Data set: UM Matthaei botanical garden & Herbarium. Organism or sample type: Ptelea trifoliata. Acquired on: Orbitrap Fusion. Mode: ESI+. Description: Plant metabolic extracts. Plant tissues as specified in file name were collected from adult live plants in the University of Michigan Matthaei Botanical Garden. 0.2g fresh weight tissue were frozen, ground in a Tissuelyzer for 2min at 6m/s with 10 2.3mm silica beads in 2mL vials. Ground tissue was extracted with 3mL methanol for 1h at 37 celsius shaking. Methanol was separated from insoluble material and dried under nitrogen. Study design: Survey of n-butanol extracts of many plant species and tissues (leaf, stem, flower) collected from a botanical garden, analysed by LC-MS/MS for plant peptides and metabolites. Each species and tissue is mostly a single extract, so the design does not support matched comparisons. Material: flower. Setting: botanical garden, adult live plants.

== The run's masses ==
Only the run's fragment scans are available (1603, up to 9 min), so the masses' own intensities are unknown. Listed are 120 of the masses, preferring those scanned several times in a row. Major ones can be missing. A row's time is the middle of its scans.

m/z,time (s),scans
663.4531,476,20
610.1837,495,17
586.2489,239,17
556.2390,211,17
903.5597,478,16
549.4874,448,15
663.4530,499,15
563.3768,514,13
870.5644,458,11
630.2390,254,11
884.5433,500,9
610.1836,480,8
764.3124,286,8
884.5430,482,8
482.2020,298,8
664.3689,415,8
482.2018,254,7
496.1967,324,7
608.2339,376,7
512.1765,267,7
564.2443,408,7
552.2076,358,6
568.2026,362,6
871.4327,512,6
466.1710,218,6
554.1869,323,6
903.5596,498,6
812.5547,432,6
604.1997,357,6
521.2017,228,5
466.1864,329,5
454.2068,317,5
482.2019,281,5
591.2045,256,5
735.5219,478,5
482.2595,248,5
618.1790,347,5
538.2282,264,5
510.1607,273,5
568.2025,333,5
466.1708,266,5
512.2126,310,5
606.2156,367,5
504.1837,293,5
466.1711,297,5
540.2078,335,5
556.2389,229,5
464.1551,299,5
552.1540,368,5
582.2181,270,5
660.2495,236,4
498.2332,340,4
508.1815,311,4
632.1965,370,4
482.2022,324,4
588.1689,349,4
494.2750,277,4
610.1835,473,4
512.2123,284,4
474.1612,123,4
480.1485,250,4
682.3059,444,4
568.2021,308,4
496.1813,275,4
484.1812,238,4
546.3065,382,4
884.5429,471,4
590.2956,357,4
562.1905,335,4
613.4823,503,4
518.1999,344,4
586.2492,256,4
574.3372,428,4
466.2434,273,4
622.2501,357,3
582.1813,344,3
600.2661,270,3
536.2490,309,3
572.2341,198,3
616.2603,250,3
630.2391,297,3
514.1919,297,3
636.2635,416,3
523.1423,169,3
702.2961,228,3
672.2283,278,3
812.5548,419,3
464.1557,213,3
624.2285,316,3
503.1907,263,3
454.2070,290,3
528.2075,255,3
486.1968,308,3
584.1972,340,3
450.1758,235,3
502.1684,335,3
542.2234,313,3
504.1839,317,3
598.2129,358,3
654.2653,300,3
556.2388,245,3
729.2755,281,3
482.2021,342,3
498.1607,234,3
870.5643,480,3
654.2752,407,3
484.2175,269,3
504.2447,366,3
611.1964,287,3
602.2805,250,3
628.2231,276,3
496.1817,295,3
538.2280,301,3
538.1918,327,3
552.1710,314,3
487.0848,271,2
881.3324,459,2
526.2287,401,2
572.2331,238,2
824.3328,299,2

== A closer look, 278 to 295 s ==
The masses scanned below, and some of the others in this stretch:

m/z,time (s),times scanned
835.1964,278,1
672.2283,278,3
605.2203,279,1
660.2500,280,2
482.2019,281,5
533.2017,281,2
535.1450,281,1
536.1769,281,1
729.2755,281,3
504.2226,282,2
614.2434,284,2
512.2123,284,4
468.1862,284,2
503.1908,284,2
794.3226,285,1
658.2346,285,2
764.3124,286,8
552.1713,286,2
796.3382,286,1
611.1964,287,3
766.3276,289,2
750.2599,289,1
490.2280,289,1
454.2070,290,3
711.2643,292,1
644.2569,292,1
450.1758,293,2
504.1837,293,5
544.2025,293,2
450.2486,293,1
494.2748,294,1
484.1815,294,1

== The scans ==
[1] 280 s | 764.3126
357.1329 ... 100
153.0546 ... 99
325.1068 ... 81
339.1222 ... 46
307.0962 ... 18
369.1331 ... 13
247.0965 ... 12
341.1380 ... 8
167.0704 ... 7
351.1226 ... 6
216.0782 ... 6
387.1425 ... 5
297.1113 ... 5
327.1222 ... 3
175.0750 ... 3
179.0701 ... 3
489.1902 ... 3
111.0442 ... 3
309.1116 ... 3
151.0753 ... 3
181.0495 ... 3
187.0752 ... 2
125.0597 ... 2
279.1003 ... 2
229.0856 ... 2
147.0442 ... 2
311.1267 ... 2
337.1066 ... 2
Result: [M+NH4]+ of C37H46O16; a weak lead is COc1cc(C(O)C(CO)Oc2c(OC)cc(C3Oc4c(OC)cc(C=CCO)cc4C3COC3OC(CO)C(O)C(O)C3O)cc2OC)ccc1O or something close to it. Estimated probability 0.50.
Peak assignments:
- 153.0546: C8H9O3+
- 167.0704: C9H11O3+
- 247.0965: C14H15O4+
- 297.1113: C18H17O4+
- 307.0962: C19H15O4+
- 325.1068: C19H17O5+
- 339.1222: C20H19O5+
- 341.1380: C20H21O5+
- 351.1226: C21H19O5+
- 357.1329: C20H21O6+
- 369.1331: C21H21O6+
- 387.1425: C21H23O7+
Possible structures for C37H46O16 [M+NH4]+ (probability):
- COc1cc(C(O)C(CO)Oc2c(OC)cc(C3Oc4c(OC)cc(C=CCO)cc4C3COC3OC(CO)C(O)C(O)C3O)cc2OC)ccc1O: 0.13
- COc1cc(C(O)C(CO)Oc2c(OC)cc(C3Oc4c(OC)cc(C=CCO)cc4C3CO)cc2OC)ccc1OC1OC(CO)C(O)C(O)C1O (in silico): 0.03
- none of these: 0.84

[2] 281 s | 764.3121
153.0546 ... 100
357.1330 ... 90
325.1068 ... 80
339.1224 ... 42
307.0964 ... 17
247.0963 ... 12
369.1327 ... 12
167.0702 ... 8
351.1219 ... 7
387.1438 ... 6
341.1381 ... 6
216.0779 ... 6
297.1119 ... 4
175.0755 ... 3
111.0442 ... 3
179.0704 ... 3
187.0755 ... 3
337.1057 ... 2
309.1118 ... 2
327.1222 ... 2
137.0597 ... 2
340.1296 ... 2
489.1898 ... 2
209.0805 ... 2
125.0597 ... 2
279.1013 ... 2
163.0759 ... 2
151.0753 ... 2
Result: [M+NH4]+ of C37H46O16; a weak lead is COc1cc(C(O)C(CO)Oc2c(OC)cc(C3Oc4c(OC)cc(C=CCO)cc4C3COC3OC(CO)C(O)C(O)C3O)cc2OC)ccc1O or something close to it. Estimated probability 0.50. Class: 2-arylbenzofuran flavonoids.
Peak assignments:
- 153.0546: C8H9O3+
- 167.0702: C9H11O3+
- 247.0963: C14H15O4+
- 297.1119: C18H17O4+
- 307.0964: C19H15O4+
- 325.1068: C19H17O5+
- 339.1224: C20H19O5+
- 341.1381: C20H21O5+
- 351.1219: C21H19O5+
- 357.1330: C20H21O6+
- 369.1327: C21H21O6+
- 387.1438: C21H23O7+
Possible structures for C37H46O16 [M+NH4]+ (probability):
- COc1cc(C(O)C(CO)Oc2c(OC)cc(C3Oc4c(OC)cc(C=CCO)cc4C3COC3OC(CO)C(O)C(O)C3O)cc2OC)ccc1O: 0.13
- COc1cc(C(O)C(CO)Oc2c(OC)cc(C3Oc4c(OC)cc(C=CCO)cc4C3CO)cc2OC)ccc1OC1OC(CO)C(O)C(O)C1O (in silico): 0.03
- none of these: 0.84

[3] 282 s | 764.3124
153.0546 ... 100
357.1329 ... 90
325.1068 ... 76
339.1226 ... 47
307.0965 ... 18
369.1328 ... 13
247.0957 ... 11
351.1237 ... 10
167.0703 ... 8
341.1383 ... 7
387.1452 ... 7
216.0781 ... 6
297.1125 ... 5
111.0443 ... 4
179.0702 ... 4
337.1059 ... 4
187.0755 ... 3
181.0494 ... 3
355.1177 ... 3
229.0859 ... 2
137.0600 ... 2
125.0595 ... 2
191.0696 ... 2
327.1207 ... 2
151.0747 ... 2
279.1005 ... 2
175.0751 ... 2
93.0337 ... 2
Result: [M+NH4]+ of C37H46O16; a weak lead is COc1cc(C(O)C(CO)Oc2c(OC)cc(C3Oc4c(OC)cc(C=CCO)cc4C3COC3OC(CO)C(O)C(O)C3O)cc2OC)ccc1O or something close to it. Estimated probability 0.50.
Peak assignments:
- 111.0443: C6H7O2+
- 153.0546: C8H9O3+
- 167.0703: C9H11O3+
- 247.0957: C14H15O4+
- 297.1125: C18H17O4+
- 307.0965: C19H15O4+
- 325.1068: C19H17O5+
- 339.1226: C20H19O5+
- 341.1383: C20H21O5+
- 351.1237: C21H19O5+
- 357.1329: C20H21O6+
- 369.1328: C21H21O6+
- 387.1452: C21H23O7+
Possible structures for C37H46O16 [M+NH4]+ (probability):
- COc1cc(C(O)C(CO)Oc2c(OC)cc(C3Oc4c(OC)cc(C=CCO)cc4C3COC3OC(CO)C(O)C(O)C3O)cc2OC)ccc1O: 0.13
- COc1cc(C(O)C(CO)Oc2c(OC)cc(C3Oc4c(OC)cc(C=CCO)cc4C3CO)cc2OC)ccc1OC1OC(CO)C(O)C(O)C1O (in silico): 0.03
- none of these: 0.84

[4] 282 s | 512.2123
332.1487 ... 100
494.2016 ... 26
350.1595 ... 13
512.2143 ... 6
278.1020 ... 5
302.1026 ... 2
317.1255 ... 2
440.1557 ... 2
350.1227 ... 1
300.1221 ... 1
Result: Ion formula C24H34NO11+; adduct and structure open. Estimated probability 0.99.
Peak assignments:
- 278.1020: C14H16NO5+
- 332.1487: C18H22NO5+
- 350.1595: C18H24NO6+
- 494.2016: C24H32NO10+ (H2O lost)
- 512.2143: C24H34NO11+ (precursor)

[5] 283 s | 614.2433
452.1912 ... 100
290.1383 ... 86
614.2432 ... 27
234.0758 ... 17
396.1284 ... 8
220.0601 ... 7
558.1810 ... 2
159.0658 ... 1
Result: C28H40NO14+; most likely C28H39NO14 as [M+H]+. No structure assigned. Estimated probability 0.95.
Peak assignments:
- 220.0601: C11H10NO4+
- 234.0758: C12H12NO4+
- 290.1383: C16H20NO4+
- 396.1284: C18H22NO9+
- 452.1912: C22H30NO9+
- 614.2432: C28H40NO14+ (precursor)

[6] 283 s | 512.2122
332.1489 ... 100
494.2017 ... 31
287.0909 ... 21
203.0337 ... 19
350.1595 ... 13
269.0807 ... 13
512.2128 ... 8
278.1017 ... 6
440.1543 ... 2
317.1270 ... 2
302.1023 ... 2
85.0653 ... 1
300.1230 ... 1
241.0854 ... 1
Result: C24H34NO11+; most likely C24H33NO11 as [M+H]+. No structure assigned. Estimated probability 0.86.
Peak assignments:
- 203.0337: C11H7O4+
- 269.0807: C16H13O4+
- 278.1017: C14H16NO5+
- 287.0909: C16H15O5+
- 332.1489: C18H22NO5+
- 350.1595: C18H24NO6+
- 494.2017: C24H32NO10+ (H2O lost)
- 512.2128: C24H34NO11+ (precursor)

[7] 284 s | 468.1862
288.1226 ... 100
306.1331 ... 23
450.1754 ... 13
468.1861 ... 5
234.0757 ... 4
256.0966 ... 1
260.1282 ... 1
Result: Ion formula C22H30NO10+; adduct and structure open. Estimated probability 0.99. Class: Quinolines and derivatives.
Peak assignments:
- 234.0757: C12H12NO4+
- 288.1226: C16H18NO4+
- 306.1331: C16H20NO5+
- 450.1754: C22H28NO9+ (H2O lost)
- 468.1861: C22H30NO10+ (precursor)

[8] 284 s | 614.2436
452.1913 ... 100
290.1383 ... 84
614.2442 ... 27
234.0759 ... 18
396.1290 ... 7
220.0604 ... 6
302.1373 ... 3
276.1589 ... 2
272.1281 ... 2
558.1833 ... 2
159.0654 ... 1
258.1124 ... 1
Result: C28H40NO14+; most likely C28H39NO14 as [M+H]+. No structure assigned. Estimated probability 0.95.
Peak assignments:
- 220.0604: C11H10NO4+
- 234.0759: C12H12NO4+
- 290.1383: C16H20NO4+
- 396.1290: C18H22NO9+
- 452.1913: C22H30NO9+
- 614.2442: C28H40NO14+ (precursor)

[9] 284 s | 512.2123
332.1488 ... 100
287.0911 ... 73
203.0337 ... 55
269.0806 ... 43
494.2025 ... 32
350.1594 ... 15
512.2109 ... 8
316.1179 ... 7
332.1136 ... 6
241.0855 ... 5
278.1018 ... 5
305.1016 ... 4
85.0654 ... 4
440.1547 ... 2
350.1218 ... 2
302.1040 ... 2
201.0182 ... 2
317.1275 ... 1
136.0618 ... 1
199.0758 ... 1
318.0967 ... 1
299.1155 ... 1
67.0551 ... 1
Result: Best ion formula, uncertain: C24H34NO11+. Estimated probability 0.90.
Peak assignments:
- 203.0337: C11H7O4+
- 241.0855: C15H13O3+
- 269.0806: C16H13O4+
- 278.1018: C14H16NO5+
- 287.0911: C16H15O5+
- 305.1016: C16H17O6+
- 316.1179: C17H18NO5+
- 332.1136: C17H18NO6+
- 332.1488: C18H22NO5+
- 350.1594: C18H24NO6+
- 494.2025: C24H32NO10+ (H2O lost)
- 512.2109: C24H34NO11+ (precursor)

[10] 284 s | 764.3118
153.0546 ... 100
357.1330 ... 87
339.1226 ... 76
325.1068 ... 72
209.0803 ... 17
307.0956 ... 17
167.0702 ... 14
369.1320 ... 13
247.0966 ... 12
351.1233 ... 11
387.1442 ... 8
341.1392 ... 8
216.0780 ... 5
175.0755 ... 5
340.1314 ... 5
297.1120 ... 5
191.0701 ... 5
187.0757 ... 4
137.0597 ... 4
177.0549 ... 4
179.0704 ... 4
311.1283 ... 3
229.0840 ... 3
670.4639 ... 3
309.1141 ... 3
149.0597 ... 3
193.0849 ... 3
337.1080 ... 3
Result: C37H50NO16+; most likely C37H46O16 as [M+NH4]+. No structure assigned. Estimated probability 0.97. Class: 2-arylbenzofuran flavonoids.
Peak assignments:
- 153.0546: C8H9O3+
- 167.0702: C9H11O3+
- 175.0755: C11H11O2+
- 187.0757: C12H11O2+
- 191.0701: C11H11O3+
- 209.0803: C11H13O4+
- 247.0966: C14H15O4+
- 297.1120: C18H17O4+
- 307.0956: C19H15O4+
- 325.1068: C19H17O5+
- 339.1226: C20H19O5+
- 341.1392: C20H21O5+
- 351.1233: C21H19O5+
- 357.1330: C20H21O6+
- 369.1320: C21H21O6+
- 387.1442: C21H23O7+
Possible structures for C37H46O16 [M+NH4]+ (probability):
- COc1cc(C(O)C(CO)Oc2c(OC)cc(C3Oc4c(OC)cc(C=CCO)cc4C3COC3OC(CO)C(O)C(O)C3O)cc2OC)ccc1O: 0.12
- COc1cc(C(O)C(CO)Oc2c(OC)cc(C3Oc4c(OC)cc(C=CCO)cc4C3CO)cc2OC)ccc1OC1OC(CO)C(O)C(O)C1O (in silico): 0.03
- none of these: 0.85

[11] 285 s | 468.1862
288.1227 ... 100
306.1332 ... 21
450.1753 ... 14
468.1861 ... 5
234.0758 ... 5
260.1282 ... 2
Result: Ion formula C22H30NO10+; adduct and structure open. Estimated probability 0.99. Class: Quinolines and derivatives.
Peak assignments:
- 234.0758: C12H12NO4+
- 288.1227: C16H18NO4+
- 306.1332: C16H20NO5+
- 450.1753: C22H28NO9+ (H2O lost)
- 468.1861: C22H30NO10+ (precursor)

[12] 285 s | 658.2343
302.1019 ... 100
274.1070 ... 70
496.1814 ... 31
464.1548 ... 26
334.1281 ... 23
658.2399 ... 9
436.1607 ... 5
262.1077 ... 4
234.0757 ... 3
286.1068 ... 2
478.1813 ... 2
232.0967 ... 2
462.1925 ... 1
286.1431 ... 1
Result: Ion formula C29H40NO16+; adduct and structure open. Estimated probability 0.98. Class: Prenol lipids.
Peak assignments:
- 274.1070: C15H16NO4+
- 302.1019: C16H16NO5+
- 334.1281: C17H20NO6+
- 436.1607: C21H26NO9+
- 464.1548: C22H26NO10+
- 496.1814: C23H30NO11+
- 658.2399: C29H40NO16+ (precursor)

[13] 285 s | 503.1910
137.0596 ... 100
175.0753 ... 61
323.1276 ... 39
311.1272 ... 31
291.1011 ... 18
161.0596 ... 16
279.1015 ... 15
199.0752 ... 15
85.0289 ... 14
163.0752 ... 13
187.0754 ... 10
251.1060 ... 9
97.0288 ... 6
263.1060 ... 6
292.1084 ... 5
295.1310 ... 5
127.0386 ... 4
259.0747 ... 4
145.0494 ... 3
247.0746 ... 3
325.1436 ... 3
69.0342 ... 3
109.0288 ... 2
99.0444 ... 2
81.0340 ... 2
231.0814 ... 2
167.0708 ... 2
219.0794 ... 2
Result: Ion formula C26H31O10+; adduct and structure open. Estimated probability 1.00.
Peak assignments:
- 85.0289: C4H5O2+
- 97.0288: C5H5O2+
- 127.0386: C6H7O3+
- 137.0596: C8H9O2+
- 161.0596: C10H9O2+
- 163.0752: C10H11O2+
- 175.0753: C11H11O2+
- 187.0754: C12H11O2+
- 199.0752: C13H11O2+
- 251.1060: C17H15O2+
- 259.0747: C18H11O2+
- 263.1060: C18H15O2+
- 279.1015: C18H15O3+
- 291.1011: C19H15O3+
- 311.1272: C19H19O4+
- 323.1276: C20H19O4+

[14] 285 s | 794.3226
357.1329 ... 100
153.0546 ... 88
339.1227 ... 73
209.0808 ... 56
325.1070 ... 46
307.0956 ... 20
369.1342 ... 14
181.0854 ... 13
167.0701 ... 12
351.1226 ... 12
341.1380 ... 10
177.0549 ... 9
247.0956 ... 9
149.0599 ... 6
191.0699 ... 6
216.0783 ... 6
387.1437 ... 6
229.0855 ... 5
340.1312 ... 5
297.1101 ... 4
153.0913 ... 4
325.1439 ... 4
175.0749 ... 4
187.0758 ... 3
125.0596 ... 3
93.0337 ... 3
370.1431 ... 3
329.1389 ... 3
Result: [M+NH4]+ of C38H48O17; a weak lead is COc1cc(C(O)C(CO)Oc2c(OC)cc(C3OC(c4cc(OC)c(O)c(OC)c4)C4COCC34)cc2OC)ccc1OC1OC(CO)C(O)C(O)C1O or something close to it. Estimated probability 0.51.
Peak assignments:
- 149.0599: C9H9O2+
- 153.0546: C8H9O3+
- 153.0913: C9H13O2+
- 167.0701: C9H11O3+
- 177.0549: C10H9O3+
- 181.0854: C10H13O3+
- 191.0699: C11H11O3+
- 209.0808: C11H13O4+
- 229.0855: C14H13O3+
- 247.0956: C14H15O4+
- 307.0956: C19H15O4+
- 325.1070: C19H17O5+
- 339.1227: C20H19O5+
- 341.1380: C20H21O5+
- 351.1226: C21H19O5+
- 357.1329: C20H21O6+
- 369.1342: C21H21O6+
- 387.1437: C21H23O7+

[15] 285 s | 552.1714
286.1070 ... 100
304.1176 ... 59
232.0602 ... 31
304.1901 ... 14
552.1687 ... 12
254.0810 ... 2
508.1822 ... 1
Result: Best ion formula, uncertain: C25H30NO13+. Estimated probability 0.79.
Peak assignments:
- 232.0602: C12H10NO4+
- 286.1070: C16H16NO4+
- 304.1176: C16H18NO5+
- 304.1901: C18H26NO3+
- 552.1687: C25H30NO13+ (precursor)

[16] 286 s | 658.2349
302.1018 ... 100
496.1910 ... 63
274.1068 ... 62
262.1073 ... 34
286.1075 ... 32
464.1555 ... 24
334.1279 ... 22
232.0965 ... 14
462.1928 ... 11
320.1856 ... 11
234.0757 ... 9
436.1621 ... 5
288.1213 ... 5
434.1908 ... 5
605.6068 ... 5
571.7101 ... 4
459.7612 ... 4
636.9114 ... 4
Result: C29H40NO16+; most likely C29H39NO16 as [M+H]+. No structure assigned. Estimated probability 0.89. Class: Prenol lipids.
Peak assignments:
- 232.0965: C13H14NO3+
- 234.0757: C12H12NO4+
- 262.1073: C14H16NO4+
- 274.1068: C15H16NO4+
- 286.1075: C16H16NO4+
- 302.1018: C16H16NO5+
- 320.1856: C18H26NO4+
- 334.1279: C17H20NO6+
- 436.1621: C21H26NO9+
- 462.1928: C27H28NO6+
- 464.1555: C22H26NO10+

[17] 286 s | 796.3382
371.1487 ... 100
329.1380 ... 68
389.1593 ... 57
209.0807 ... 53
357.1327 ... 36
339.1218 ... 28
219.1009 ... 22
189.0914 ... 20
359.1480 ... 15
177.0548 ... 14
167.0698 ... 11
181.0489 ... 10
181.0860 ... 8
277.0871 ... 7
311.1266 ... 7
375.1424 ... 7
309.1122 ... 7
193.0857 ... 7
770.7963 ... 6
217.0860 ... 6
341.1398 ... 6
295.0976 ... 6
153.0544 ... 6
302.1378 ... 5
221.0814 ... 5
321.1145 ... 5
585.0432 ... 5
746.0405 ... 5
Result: C38H54NO17+; most likely C38H50O17 as [M+NH4]+. No structure assigned. A better scan would help confirm this. Estimated probability 0.84.
Peak assignments:
- 153.0544: C8H9O3+
- 167.0698: C9H11O3+
- 177.0548: C10H9O3+
- 181.0489: C9H9O4+
- 181.0860: C10H13O3+
- 189.0914: C12H13O2+
- 193.0857: C11H13O3+
- 209.0807: C11H13O4+
- 217.0860: C13H13O3+
- 219.1009: C13H15O3+
- 221.0814: C12H13O4+
- 277.0871: C18H13O3+
- 295.0976: C18H15O4+
- 302.1378: C17H20NO4+
- 309.1122: C19H17O4+
- 311.1266: C19H19O4+
- 329.1380: C19H21O5+
- 339.1218: C20H19O5+
- 341.1398: C20H21O5+
- 357.1327: C20H21O6+
- 359.1480: C20H23O6+
- 371.1487: C21H23O6+
- 375.1424: C20H23O7+
- 389.1593: C21H25O7+

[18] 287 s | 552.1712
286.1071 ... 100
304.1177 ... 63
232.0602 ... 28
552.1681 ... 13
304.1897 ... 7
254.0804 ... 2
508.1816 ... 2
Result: Best ion formula, uncertain: C25H30NO13+. Estimated probability 0.79.
Peak assignments:
- 232.0602: C12H10NO4+
- 286.1071: C16H16NO4+
- 304.1177: C16H18NO5+
- 304.1897: C18H26NO3+
- 552.1681: C25H30NO13+ (precursor)

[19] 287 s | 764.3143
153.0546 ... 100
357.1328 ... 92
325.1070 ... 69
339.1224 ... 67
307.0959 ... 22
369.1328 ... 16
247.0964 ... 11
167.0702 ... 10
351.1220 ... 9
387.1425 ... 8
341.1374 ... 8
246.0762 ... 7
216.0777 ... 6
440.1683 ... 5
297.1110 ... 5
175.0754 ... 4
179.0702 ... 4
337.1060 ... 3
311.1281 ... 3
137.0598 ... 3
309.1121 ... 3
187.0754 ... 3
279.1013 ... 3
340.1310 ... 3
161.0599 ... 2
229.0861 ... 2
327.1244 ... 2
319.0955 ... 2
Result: C37H50NO16+; most likely C37H46O16 as [M+NH4]+. No structure assigned. Estimated probability 0.98. Class: 2-arylbenzofuran flavonoids.
Peak assignments:
- 153.0546: C8H9O3+
- 167.0702: C9H11O3+
- 175.0754: C11H11O2+
- 246.0762: C13H12NO4+
- 247.0964: C14H15O4+
- 297.1110: C18H17O4+
- 307.0959: C19H15O4+
- 325.1070: C19H17O5+
- 339.1224: C20H19O5+
- 341.1374: C20H21O5+
- 351.1220: C21H19O5+
- 357.1328: C20H21O6+
- 369.1328: C21H21O6+
- 387.1425: C21H23O7+
Possible structures for C37H46O16 [M+NH4]+ (probability):
- COc1cc(C(O)C(CO)Oc2c(OC)cc(C3Oc4c(OC)cc(C=CCO)cc4C3COC3OC(CO)C(O)C(O)C3O)cc2OC)ccc1O: 0.13
- COc1cc(C(O)C(CO)Oc2c(OC)cc(C3Oc4c(OC)cc(C=CCO)cc4C3CO)cc2OC)ccc1OC1OC(CO)C(O)C(O)C1O (in silico): 0.03
- none of these: 0.84

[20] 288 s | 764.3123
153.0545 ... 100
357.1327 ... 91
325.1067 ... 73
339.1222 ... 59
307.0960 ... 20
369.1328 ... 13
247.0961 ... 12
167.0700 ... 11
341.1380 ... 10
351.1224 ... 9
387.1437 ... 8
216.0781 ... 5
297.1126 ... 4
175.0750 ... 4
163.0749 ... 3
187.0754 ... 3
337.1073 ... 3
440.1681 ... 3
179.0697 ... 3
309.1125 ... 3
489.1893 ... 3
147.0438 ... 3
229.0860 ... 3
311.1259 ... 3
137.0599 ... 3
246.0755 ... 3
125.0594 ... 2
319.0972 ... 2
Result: C37H50NO16+; most likely C37H46O16 as [M+NH4]+. No structure assigned. Estimated probability 0.98. Class: 2-arylbenzofuran flavonoids.
Peak assignments:
- 153.0545: C8H9O3+
- 167.0700: C9H11O3+
- 247.0961: C14H15O4+
- 297.1126: C18H17O4+
- 307.0960: C19H15O4+
- 325.1067: C19H17O5+
- 339.1222: C20H19O5+
- 341.1380: C20H21O5+
- 351.1224: C21H19O5+
- 357.1327: C20H21O6+
- 369.1328: C21H21O6+
- 387.1437: C21H23O7+
Possible structures for C37H46O16 [M+NH4]+ (probability):
- COc1cc(C(O)C(CO)Oc2c(OC)cc(C3Oc4c(OC)cc(C=CCO)cc4C3COC3OC(CO)C(O)C(O)C3O)cc2OC)ccc1O: 0.13
- COc1cc(C(O)C(CO)Oc2c(OC)cc(C3Oc4c(OC)cc(C=CCO)cc4C3CO)cc2OC)ccc1OC1OC(CO)C(O)C(O)C1O (in silico): 0.03
- none of these: 0.84

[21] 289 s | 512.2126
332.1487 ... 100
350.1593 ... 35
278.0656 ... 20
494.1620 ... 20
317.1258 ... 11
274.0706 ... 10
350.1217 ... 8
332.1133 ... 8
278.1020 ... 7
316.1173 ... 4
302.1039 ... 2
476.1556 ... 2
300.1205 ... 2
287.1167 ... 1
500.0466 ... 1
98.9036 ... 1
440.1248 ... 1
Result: C24H34NO11+; most likely C24H33NO11 as [M+H]+. No structure assigned. Estimated probability 0.92.
Peak assignments:
- 274.0706: C14H12NO5+
- 278.0656: C13H12NO6+
- 278.1020: C14H16NO5+
- 317.1258: C17H19NO5+•
- 332.1133: C17H18NO6+
- 332.1487: C18H22NO5+
- 350.1217: C17H20NO7+
- 350.1593: C18H24NO6+

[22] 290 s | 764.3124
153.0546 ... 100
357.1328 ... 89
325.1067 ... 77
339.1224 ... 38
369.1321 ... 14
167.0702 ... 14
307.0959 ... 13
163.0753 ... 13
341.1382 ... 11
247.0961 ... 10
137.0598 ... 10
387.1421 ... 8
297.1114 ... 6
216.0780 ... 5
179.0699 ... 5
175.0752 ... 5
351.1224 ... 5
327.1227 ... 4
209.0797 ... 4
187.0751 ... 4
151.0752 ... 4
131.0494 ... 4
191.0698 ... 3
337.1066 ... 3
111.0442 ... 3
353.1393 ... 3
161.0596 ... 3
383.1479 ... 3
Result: C37H50NO16+; most likely C37H46O16 as [M+NH4]+. No structure assigned. Estimated probability 0.97. Class: 2-arylbenzofuran flavonoids.
Peak assignments:
- 137.0598: C8H9O2+
- 153.0546: C8H9O3+
- 163.0753: C10H11O2+
- 167.0702: C9H11O3+
- 175.0752: C11H11O2+
- 179.0699: C10H11O3+
- 247.0961: C14H15O4+
- 297.1114: C18H17O4+
- 307.0959: C19H15O4+
- 325.1067: C19H17O5+
- 327.1227: C19H19O5+
- 339.1224: C20H19O5+
- 341.1382: C20H21O5+
- 351.1224: C21H19O5+
- 357.1328: C20H21O6+
- 369.1321: C21H21O6+
- 387.1421: C21H23O7+
Possible structures for C37H46O16 [M+NH4]+ (probability):
- COc1cc(C(O)C(CO)Oc2c(OC)cc(C3Oc4c(OC)cc(C=CCO)cc4C3COC3OC(CO)C(O)C(O)C3O)cc2OC)ccc1O: 0.12
- COc1cc(C(O)C(CO)Oc2c(OC)cc(C3Oc4c(OC)cc(C=CCO)cc4C3CO)cc2OC)ccc1OC1OC(CO)C(O)C(O)C1O (in silico): 0.03
- none of these: 0.85

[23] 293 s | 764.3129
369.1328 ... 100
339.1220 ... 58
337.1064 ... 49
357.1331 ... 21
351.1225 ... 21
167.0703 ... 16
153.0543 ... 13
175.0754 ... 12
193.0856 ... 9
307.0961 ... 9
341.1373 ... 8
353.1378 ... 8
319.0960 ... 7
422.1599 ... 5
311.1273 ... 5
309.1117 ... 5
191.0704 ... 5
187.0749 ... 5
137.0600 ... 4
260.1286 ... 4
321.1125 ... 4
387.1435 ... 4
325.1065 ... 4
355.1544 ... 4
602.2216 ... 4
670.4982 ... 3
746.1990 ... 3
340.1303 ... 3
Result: C37H50NO16+; most likely C37H46O16 as [M+NH4]+. No structure assigned. Estimated probability 0.91.
Peak assignments:
- 137.0600: C8H9O2+
- 153.0543: C8H9O3+
- 167.0703: C9H11O3+
- 175.0754: C11H11O2+
- 187.0749: C12H11O2+
- 191.0704: C11H11O3+
- 193.0856: C11H13O3+
- 260.1286: C15H18NO3+
- 307.0961: C19H15O4+
- 309.1117: C19H17O4+
- 311.1273: C19H19O4+
- 319.0960: C20H15O4+
- 337.1064: C20H17O5+
- 339.1220: C20H19O5+
- 341.1373: C20H21O5+
- 351.1225: C21H19O5+
- 353.1378: C21H21O5+
- 357.1331: C20H21O6+
- 369.1328: C21H21O6+
- 422.1599: C24H24NO6+

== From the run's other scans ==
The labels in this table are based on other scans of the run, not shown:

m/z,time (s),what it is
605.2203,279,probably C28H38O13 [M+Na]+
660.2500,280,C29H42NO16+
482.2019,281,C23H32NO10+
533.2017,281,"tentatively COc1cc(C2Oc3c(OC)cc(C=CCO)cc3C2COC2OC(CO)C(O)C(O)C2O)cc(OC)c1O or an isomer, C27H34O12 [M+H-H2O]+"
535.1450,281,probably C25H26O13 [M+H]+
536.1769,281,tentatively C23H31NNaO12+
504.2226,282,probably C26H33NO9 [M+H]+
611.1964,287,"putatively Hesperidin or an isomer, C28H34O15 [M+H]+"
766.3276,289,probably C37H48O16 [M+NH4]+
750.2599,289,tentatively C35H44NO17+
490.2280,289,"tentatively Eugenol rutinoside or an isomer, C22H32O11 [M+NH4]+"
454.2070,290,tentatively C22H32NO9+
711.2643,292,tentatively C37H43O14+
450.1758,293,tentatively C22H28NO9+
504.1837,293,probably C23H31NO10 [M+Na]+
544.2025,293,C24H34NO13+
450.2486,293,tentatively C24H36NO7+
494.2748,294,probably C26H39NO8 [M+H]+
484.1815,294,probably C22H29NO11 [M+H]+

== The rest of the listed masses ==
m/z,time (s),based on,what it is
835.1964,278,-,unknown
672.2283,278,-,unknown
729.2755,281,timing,probably [M+H-H2O]+ of the molecule that gives 764.3124 (C37H46O16)
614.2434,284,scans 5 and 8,probably C28H39NO14 [M+H]+
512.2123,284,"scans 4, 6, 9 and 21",probably C24H33NO11 [M+H]+
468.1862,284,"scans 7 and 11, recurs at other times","C22H30NO10+ (perhaps background, or a peak's tail)"
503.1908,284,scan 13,C26H31O10+
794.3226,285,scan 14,"tentatively COc1cc(C(O)C(CO)Oc2c(OC)cc(C3OC(c4cc(OC)c(O)c(OC)c4)C4COCC34)cc2OC)ccc1OC1OC(CO)C(O)C(O)C1O or an isomer, C38H48O17 [M+NH4]+"
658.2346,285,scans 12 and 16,probably C29H39NO16 [M+H]+
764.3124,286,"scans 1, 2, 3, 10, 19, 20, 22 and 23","tentatively COc1cc(C(O)C(CO)Oc2c(OC)cc(C3Oc4c(OC)cc(C=CCO)cc4C3COC3OC(CO)C(O)C(O)C3O)cc2OC)ccc1O or an isomer, C37H46O16 [M+NH4]+"
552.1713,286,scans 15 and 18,tentatively C25H30NO13+
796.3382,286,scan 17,probably C38H50O17 [M+NH4]+
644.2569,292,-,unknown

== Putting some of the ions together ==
- At 286 s, 2 masses probably come from one molecule, tentatively COc1cc(C(O)C(CO)Oc2c(OC)cc(C3Oc4c(OC)cc(C=CCO)cc4C3COC3OC(CO)C(O)C(O)C3O)cc2OC)ccc1O or an isomer (C37H46O16): 764.3124 [M+NH4]+ and 729.2755 [M+H-H2O]+.